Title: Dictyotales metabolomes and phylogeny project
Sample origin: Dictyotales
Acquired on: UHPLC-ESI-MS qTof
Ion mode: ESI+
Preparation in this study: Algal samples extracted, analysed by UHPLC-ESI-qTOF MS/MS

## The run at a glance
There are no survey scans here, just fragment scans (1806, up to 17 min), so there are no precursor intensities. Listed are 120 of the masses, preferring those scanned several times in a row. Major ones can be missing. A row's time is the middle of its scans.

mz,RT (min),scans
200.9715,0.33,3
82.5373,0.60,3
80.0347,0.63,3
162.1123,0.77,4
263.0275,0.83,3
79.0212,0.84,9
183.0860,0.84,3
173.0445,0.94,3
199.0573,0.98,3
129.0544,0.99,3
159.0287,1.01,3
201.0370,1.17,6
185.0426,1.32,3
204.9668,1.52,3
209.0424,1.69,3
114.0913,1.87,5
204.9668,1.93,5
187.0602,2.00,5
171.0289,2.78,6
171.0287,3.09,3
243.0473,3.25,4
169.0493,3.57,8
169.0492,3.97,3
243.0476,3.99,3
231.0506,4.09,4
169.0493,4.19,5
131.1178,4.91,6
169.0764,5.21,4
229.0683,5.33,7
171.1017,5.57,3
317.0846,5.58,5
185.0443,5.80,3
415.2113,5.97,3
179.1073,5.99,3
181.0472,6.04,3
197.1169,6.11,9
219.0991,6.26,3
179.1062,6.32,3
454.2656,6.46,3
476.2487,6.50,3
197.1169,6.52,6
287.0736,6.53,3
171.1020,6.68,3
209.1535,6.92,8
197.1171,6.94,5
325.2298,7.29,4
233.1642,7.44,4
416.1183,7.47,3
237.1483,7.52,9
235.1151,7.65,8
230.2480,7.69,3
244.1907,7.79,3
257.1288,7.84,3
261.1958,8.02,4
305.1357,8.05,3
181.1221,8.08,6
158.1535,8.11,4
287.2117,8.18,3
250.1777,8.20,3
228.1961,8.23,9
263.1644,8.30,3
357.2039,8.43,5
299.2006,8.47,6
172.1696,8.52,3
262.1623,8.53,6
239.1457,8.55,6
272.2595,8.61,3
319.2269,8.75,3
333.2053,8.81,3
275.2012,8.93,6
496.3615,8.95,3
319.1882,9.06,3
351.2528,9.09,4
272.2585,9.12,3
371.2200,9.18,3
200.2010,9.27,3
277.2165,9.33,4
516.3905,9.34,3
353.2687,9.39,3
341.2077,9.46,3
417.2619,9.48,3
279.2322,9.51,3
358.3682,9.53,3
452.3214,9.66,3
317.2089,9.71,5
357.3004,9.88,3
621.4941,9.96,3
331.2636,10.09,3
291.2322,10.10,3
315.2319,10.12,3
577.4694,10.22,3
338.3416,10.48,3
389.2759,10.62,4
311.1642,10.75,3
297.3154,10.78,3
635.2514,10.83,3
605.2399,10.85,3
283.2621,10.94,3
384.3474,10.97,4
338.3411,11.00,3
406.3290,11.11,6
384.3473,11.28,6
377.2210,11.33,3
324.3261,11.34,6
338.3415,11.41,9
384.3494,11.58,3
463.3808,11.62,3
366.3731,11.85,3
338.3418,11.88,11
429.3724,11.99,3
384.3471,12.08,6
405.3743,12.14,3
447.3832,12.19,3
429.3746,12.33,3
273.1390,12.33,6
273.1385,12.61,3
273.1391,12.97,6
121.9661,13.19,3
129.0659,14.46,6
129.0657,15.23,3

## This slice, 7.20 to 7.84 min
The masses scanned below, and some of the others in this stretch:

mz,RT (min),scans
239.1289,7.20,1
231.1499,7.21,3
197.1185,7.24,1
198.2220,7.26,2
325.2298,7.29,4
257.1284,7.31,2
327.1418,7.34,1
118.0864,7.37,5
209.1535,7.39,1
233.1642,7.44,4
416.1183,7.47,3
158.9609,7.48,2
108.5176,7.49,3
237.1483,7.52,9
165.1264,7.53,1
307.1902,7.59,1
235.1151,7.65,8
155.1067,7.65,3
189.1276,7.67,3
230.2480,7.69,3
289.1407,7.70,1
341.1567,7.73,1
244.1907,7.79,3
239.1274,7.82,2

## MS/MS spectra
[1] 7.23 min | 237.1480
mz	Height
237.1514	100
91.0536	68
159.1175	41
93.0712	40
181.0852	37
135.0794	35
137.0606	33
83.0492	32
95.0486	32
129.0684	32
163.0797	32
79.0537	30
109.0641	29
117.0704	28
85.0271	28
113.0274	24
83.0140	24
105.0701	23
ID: Losses from the precursor: C4H8 to 181.0852. Small ions: 159.1175 C12H15+, 137.0606 C8H9O2+, 117.0704 C9H9+, 105.0701 C8H9+, 91.0536 C7H7+, 79.0537 C6H7+.

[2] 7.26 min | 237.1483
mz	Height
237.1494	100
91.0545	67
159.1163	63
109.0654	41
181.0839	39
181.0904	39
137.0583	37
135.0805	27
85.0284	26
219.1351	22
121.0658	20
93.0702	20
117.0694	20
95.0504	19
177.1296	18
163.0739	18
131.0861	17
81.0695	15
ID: Ion C14H21O3+, likely [M+H]+ of C14H20O3; structure open. Estimated probability 0.77.
Fragment ions:
  237.1494 = C14H21O3+ (precursor)
  159.1163 = C12H15+ (C2H6O3 lost)
  135.0805 = C9H11O+
  131.0861 = C10H11+
  117.0694 = C9H9+
  109.0654 = C7H9O+
  93.0702 = C7H9+
  91.0545 = C7H7+
  85.0284 = C4H5O2+
  81.0695 = C6H9+

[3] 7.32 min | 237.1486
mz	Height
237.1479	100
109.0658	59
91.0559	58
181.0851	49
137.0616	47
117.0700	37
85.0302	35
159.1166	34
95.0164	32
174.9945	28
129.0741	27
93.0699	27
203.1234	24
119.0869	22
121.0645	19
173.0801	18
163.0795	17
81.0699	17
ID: Composition C14H21O3+; not identified further. Much of the strong signal is not assigned to this ion.

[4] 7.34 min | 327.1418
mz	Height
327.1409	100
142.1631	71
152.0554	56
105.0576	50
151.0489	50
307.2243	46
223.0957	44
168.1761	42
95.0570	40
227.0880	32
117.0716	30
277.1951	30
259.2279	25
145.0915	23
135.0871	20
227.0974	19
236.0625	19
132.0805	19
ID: Small ions: 132.0805 C9H10N+.

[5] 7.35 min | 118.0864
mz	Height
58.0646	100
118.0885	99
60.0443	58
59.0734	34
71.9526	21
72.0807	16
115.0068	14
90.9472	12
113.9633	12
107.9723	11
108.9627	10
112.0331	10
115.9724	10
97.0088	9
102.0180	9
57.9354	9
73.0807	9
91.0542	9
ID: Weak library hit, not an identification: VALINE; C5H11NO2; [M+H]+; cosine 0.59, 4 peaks. Tentative formulas, best first: C5H12NO2+, score 0.22. Losses from the precursor: CH2O2 to 72.0807, C2H4O2 to 58.0646. Small ions: 72.0807 C4H10N+, 60.0443 C2H6NO+, 58.0646 C3H8N+.

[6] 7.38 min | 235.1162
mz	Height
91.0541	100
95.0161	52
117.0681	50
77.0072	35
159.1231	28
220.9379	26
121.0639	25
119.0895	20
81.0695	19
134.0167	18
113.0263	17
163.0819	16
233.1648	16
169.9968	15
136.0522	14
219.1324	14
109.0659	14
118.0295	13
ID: Small ions: 159.1231 C6H15N4O+, 91.0541 C7H7+, 81.0695 C6H9+.

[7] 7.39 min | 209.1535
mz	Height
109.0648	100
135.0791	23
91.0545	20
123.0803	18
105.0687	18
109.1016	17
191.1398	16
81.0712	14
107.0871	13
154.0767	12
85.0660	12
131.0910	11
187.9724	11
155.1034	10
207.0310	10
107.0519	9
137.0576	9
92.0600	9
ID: Composition C13H21O2+; not identified further. Estimated probability 0.99.
Fragment ions:
  123.0803 = C8H11O+ (C5H10O lost)
  109.1016 = C8H13+
  109.0648 = C7H9O+
  105.0687 = C8H9+
  91.0545 = C7H7+

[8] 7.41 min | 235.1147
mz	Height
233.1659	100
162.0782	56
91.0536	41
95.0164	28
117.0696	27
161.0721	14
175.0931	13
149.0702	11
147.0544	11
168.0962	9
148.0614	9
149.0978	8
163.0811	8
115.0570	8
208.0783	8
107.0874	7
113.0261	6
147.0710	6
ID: Losses from the precursor: C2H4O2 to 175.0931. Small ions: 117.0696 C9H9+, 91.0536 C7H7+.

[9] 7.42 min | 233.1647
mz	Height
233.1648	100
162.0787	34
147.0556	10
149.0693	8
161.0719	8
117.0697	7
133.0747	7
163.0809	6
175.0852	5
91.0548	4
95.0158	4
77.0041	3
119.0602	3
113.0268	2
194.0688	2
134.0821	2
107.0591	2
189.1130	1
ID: Tentative formulas, best first: C14H21N2O+, score 0.49. Small ions: 119.0602 C7H7N2+, 117.0697 C9H9+, 91.0548 C7H7+.

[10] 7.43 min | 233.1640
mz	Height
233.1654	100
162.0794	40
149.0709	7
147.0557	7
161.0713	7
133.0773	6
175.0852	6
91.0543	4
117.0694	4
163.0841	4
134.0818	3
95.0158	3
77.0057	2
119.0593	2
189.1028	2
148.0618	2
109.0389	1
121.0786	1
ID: Ion C14H21N2O+, likely [M+H]+ of C14H20N2O; structure open. Estimated probability 0.96.
Fragment ions:
  233.1654 = C14H21N2O+ (precursor)
  189.1028 = C11H13N2O+ (C3H8 lost)
  162.0794 = C9H10N2O+•
  161.0713 = C9H9N2O+ (C5H12 lost)
  149.0709 = C8H9N2O+ (C6H12 lost)
  147.0557 = C8H7N2O+ (C6H14 lost)
  119.0593 = C7H7N2+
  117.0694 = C9H9+
  91.0543 = C7H7+

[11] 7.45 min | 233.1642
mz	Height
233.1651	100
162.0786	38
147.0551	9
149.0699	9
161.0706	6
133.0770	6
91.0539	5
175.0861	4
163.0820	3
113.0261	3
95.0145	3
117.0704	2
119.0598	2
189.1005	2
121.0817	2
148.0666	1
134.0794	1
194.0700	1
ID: Ion C14H21N2O+, likely [M+H]+ of C14H20N2O; structure open. Estimated probability 0.97.
Fragment ions:
  233.1651 = C14H21N2O+ (precursor)
  175.0861 = C10H11N2O+ (C4H10 lost)
  162.0786 = C9H10N2O+•
  161.0706 = C9H9N2O+ (C5H12 lost)
  149.0699 = C8H9N2O+ (C6H12 lost)
  147.0551 = C8H7N2O+ (C6H14 lost)
  133.0770 = C8H9N2+
  119.0598 = C7H7N2+
  117.0704 = C9H9+
  91.0539 = C7H7+

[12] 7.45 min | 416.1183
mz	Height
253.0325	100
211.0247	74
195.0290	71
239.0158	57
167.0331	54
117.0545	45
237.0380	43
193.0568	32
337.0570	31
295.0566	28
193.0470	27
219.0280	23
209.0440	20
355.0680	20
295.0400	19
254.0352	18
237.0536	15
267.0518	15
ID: Small ions: 117.0545 C5H9O3+.

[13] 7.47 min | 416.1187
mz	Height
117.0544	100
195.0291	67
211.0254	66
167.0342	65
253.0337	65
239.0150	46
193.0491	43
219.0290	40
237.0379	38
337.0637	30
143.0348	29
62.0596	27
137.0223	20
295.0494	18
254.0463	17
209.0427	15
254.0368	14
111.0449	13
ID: Small ions: 117.0544 C5H9O3+, 111.0449 C6H7O2+, 62.0596 C2H8NO+.

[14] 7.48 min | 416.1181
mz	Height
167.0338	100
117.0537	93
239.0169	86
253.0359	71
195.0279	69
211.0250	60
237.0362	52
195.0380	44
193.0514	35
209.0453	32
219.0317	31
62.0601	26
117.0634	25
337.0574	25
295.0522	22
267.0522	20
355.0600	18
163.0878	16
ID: Small ions: 117.0537 C5H9O3+, 62.0601 C2H8NO+.

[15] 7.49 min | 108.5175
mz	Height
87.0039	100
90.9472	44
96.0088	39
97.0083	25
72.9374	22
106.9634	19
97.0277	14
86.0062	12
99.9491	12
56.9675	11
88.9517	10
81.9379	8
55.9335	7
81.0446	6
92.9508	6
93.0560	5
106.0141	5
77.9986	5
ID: Unassigned.

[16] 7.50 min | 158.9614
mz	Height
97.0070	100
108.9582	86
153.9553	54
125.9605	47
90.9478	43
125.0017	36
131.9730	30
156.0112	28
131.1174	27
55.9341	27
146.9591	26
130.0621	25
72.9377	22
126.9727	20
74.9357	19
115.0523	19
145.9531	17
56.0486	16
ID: Reads as salt cluster ion. Estimated probability 0.80.

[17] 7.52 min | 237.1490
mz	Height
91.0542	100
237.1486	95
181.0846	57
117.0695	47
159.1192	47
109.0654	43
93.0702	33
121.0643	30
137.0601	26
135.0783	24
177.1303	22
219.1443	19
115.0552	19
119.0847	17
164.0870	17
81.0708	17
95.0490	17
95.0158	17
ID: Ion C14H21O3+, likely [M+H]+ of C14H20O3; structure open. Estimated probability 0.77.
Fragment ions:
  237.1486 = C14H21O3+ (precursor)
  181.0846 = C10H13O3+ (C4H8 lost)
  137.0601 = C8H9O2+
  121.0643 = C8H9O+
  119.0847 = C9H11+
  117.0695 = C9H9+
  115.0552 = C9H7+
  109.0654 = C7H9O+
  95.0490 = C6H7O+
  93.0702 = C7H9+
  91.0542 = C7H7+
  81.0708 = C6H9+

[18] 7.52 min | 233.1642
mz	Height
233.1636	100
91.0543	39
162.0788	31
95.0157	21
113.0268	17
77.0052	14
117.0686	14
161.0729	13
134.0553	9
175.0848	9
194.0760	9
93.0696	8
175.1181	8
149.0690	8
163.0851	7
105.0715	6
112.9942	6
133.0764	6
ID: Best ion formula, uncertain: C14H21N2O+.

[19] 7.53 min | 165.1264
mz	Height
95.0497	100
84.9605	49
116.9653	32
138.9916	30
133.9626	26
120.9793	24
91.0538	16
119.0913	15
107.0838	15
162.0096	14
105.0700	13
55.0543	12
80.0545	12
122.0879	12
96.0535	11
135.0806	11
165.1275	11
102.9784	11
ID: Ion C11H17O+, likely [M+H]+ of C11H16O; structure open. Much of the strong signal is not assigned to this ion.

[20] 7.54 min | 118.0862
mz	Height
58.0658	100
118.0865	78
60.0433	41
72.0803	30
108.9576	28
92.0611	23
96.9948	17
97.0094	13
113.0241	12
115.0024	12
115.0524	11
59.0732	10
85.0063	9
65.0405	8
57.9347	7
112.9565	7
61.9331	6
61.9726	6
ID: Composition C5H12NO2+; not identified further. Estimated probability 0.99.
Fragment ions:
  118.0865 = C5H12NO2+ (precursor)
  72.0803 = C4H10N+ (CH2O2 lost)
  60.0433 = C2H6NO+ (C3H6O lost)
  58.0658 = C3H8N+ (C2H4O2 lost)

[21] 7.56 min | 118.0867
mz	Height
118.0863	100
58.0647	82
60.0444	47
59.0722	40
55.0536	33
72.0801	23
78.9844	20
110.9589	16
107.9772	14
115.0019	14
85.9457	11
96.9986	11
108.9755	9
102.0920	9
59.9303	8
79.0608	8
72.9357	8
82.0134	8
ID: Composition C5H12NO2+; not identified further. Estimated probability 0.98.
Fragment ions:
  118.0863 = C5H12NO2+ (precursor)
  72.0801 = C4H10N+ (CH2O2 lost)
  60.0444 = C2H6NO+ (C3H6O lost)
  58.0647 = C3H8N+ (C2H4O2 lost)
  55.0536 = C4H7+ (CH5NO2 lost)

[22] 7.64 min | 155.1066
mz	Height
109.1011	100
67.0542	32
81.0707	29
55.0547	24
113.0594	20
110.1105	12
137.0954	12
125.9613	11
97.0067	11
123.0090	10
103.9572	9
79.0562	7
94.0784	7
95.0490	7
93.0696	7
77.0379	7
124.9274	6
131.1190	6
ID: Ion C9H15O2+, likely [M+H]+ of C9H14O2; structure open. Estimated probability 0.76.
Fragment ions:
  137.0954 = C9H13O+ (H2O lost)
  113.0594 = C6H9O2+ (C3H6 lost)
  109.1011 = C8H13+ (CH2O2 lost)
  95.0490 = C6H7O+ (C3H8O lost)
  93.0696 = C7H9+ (C2H6O2 lost)
  81.0707 = C6H9+ (C3H6O2 lost)
  77.0379 = C6H5+
  67.0542 = C5H7+ (C4H8O2 lost)
  55.0547 = C4H7+

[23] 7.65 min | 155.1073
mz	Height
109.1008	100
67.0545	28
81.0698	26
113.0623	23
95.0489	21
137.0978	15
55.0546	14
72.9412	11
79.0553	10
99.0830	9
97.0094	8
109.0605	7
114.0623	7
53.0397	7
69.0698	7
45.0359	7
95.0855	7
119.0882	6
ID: Composition C9H15O2+; not identified further. Estimated probability 0.99.
Fragment ions:
  109.1008 = C8H13+ (CH2O2 lost)
  95.0855 = C7H11+ (C2H4O2 lost)
  95.0489 = C6H7O+ (C3H8O lost)
  81.0698 = C6H9+ (C3H6O2 lost)
  69.0698 = C5H9+ (C4H6O2 lost)
  67.0545 = C5H7+ (C4H8O2 lost)
  55.0546 = C4H7+

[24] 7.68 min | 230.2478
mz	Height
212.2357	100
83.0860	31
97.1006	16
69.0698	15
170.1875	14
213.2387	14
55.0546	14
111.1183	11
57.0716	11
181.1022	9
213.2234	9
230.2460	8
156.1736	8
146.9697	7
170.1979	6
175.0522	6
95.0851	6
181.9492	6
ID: Ion C14H32NO+, likely [M+H]+ of C14H31NO; structure open. Estimated probability 0.92.
Fragment ions:
  230.2460 = C14H32NO+ (precursor)
  212.2357 = C14H30N+ (H2O lost)
  156.1736 = C10H22N+ (C4H10O lost)
  97.1006 = C7H13+
  95.0851 = C7H11+
  83.0860 = C6H11+
  69.0698 = C5H9+
  55.0546 = C4H7+

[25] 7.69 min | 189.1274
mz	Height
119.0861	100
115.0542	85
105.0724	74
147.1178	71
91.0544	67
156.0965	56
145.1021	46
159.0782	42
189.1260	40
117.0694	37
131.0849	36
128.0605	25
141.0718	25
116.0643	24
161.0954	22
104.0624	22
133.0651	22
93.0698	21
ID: Composition C13H17O+; not identified further. Estimated probability 0.99.
Fragment ions:
  189.1260 = C13H17O+ (precursor)
  161.0954 = C11H13O+ (C2H4 lost)
  147.1178 = C11H15+ (C2H2O lost)
  145.1021 = C11H13+ (C2H4O lost)
  133.0651 = C9H9O+ (C4H8 lost)
  131.0849 = C10H11+ (C3H6O lost)
  119.0861 = C9H11+ (C4H6O lost)
  117.0694 = C9H9+ (C4H8O lost)
  115.0542 = C9H7+ (C4H10O lost)
  104.0624 = C8H8+•
  93.0698 = C7H9+ (C6H8O lost)
  91.0544 = C7H7+ (C6H10O lost)

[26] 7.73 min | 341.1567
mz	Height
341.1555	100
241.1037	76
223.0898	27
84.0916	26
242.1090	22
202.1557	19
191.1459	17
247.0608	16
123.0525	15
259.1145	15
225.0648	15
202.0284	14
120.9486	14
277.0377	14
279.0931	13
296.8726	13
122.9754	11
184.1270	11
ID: Unassigned.

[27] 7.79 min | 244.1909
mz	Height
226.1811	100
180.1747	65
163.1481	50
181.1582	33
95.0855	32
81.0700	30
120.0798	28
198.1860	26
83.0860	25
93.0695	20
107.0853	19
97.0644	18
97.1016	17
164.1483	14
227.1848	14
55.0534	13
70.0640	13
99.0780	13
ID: Composition C13H26NO3+; not identified further. Estimated probability 1.00.
Fragment ions:
  226.1811 = C13H24NO2+ (H2O lost)
  198.1860 = C12H24NO+ (CH2O2 lost)
  181.1582 = C12H21O+ (CH5NO2 lost)
  180.1747 = C12H22N+ (CH2O2 + H2O lost)
  163.1481 = C12H19+
  120.0798 = C8H10N+
  107.0853 = C8H11+
  97.1016 = C7H13+
  97.0644 = C6H9O+
  95.0855 = C7H11+
  93.0695 = C7H9+
  83.0860 = C6H11+
  81.0700 = C6H9+
  55.0534 = C4H7+

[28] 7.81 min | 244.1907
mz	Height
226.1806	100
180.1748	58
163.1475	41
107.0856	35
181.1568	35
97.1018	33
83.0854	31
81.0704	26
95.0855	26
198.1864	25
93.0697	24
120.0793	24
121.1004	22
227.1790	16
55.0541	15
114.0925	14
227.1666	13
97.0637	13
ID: Composition C13H26NO3+; not identified further. Estimated probability 1.00. Class: Fatty Acyls.
Fragment ions:
  226.1806 = C13H24NO2+ (H2O lost)
  180.1748 = C12H22N+ (CH2O2 + H2O lost)
  163.1475 = C12H19+
  121.1004 = C9H13+
  107.0856 = C8H11+
  97.1018 = C7H13+
  97.0637 = C6H9O+
  95.0855 = C7H11+
  93.0697 = C7H9+
  83.0854 = C6H11+
  81.0704 = C6H9+
  55.0541 = C4H7+

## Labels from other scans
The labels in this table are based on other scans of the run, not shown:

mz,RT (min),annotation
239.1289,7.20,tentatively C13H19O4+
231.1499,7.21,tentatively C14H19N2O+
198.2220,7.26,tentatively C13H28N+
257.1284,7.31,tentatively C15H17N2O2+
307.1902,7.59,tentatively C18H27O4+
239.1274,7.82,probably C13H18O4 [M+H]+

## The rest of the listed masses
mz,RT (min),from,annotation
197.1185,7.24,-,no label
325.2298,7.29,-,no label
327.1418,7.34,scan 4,no label
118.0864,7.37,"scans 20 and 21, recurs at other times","C5H12NO2+ (perhaps background, or a peak's tail)"
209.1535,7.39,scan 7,C13H21O2+
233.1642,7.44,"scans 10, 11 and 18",probably C14H20N2O [M+H]+
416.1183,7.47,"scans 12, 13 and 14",no label
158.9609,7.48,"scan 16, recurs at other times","probably a salt cluster ion (perhaps background, or a peak's tail)"
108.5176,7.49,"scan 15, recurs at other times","no label (perhaps background, or a peak's tail)"
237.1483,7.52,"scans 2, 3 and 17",probably C14H20O3 [M+H]+
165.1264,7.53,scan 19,probably C11H16O [M+H]+ (the spectrum may be mixed)
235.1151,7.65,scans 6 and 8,no label
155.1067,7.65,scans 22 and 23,probably C9H14O2 [M+H]+
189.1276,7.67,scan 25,C13H17O+
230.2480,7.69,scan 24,probably C14H31NO [M+H]+
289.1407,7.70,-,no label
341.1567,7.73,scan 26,no label
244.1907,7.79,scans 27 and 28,C13H26NO3+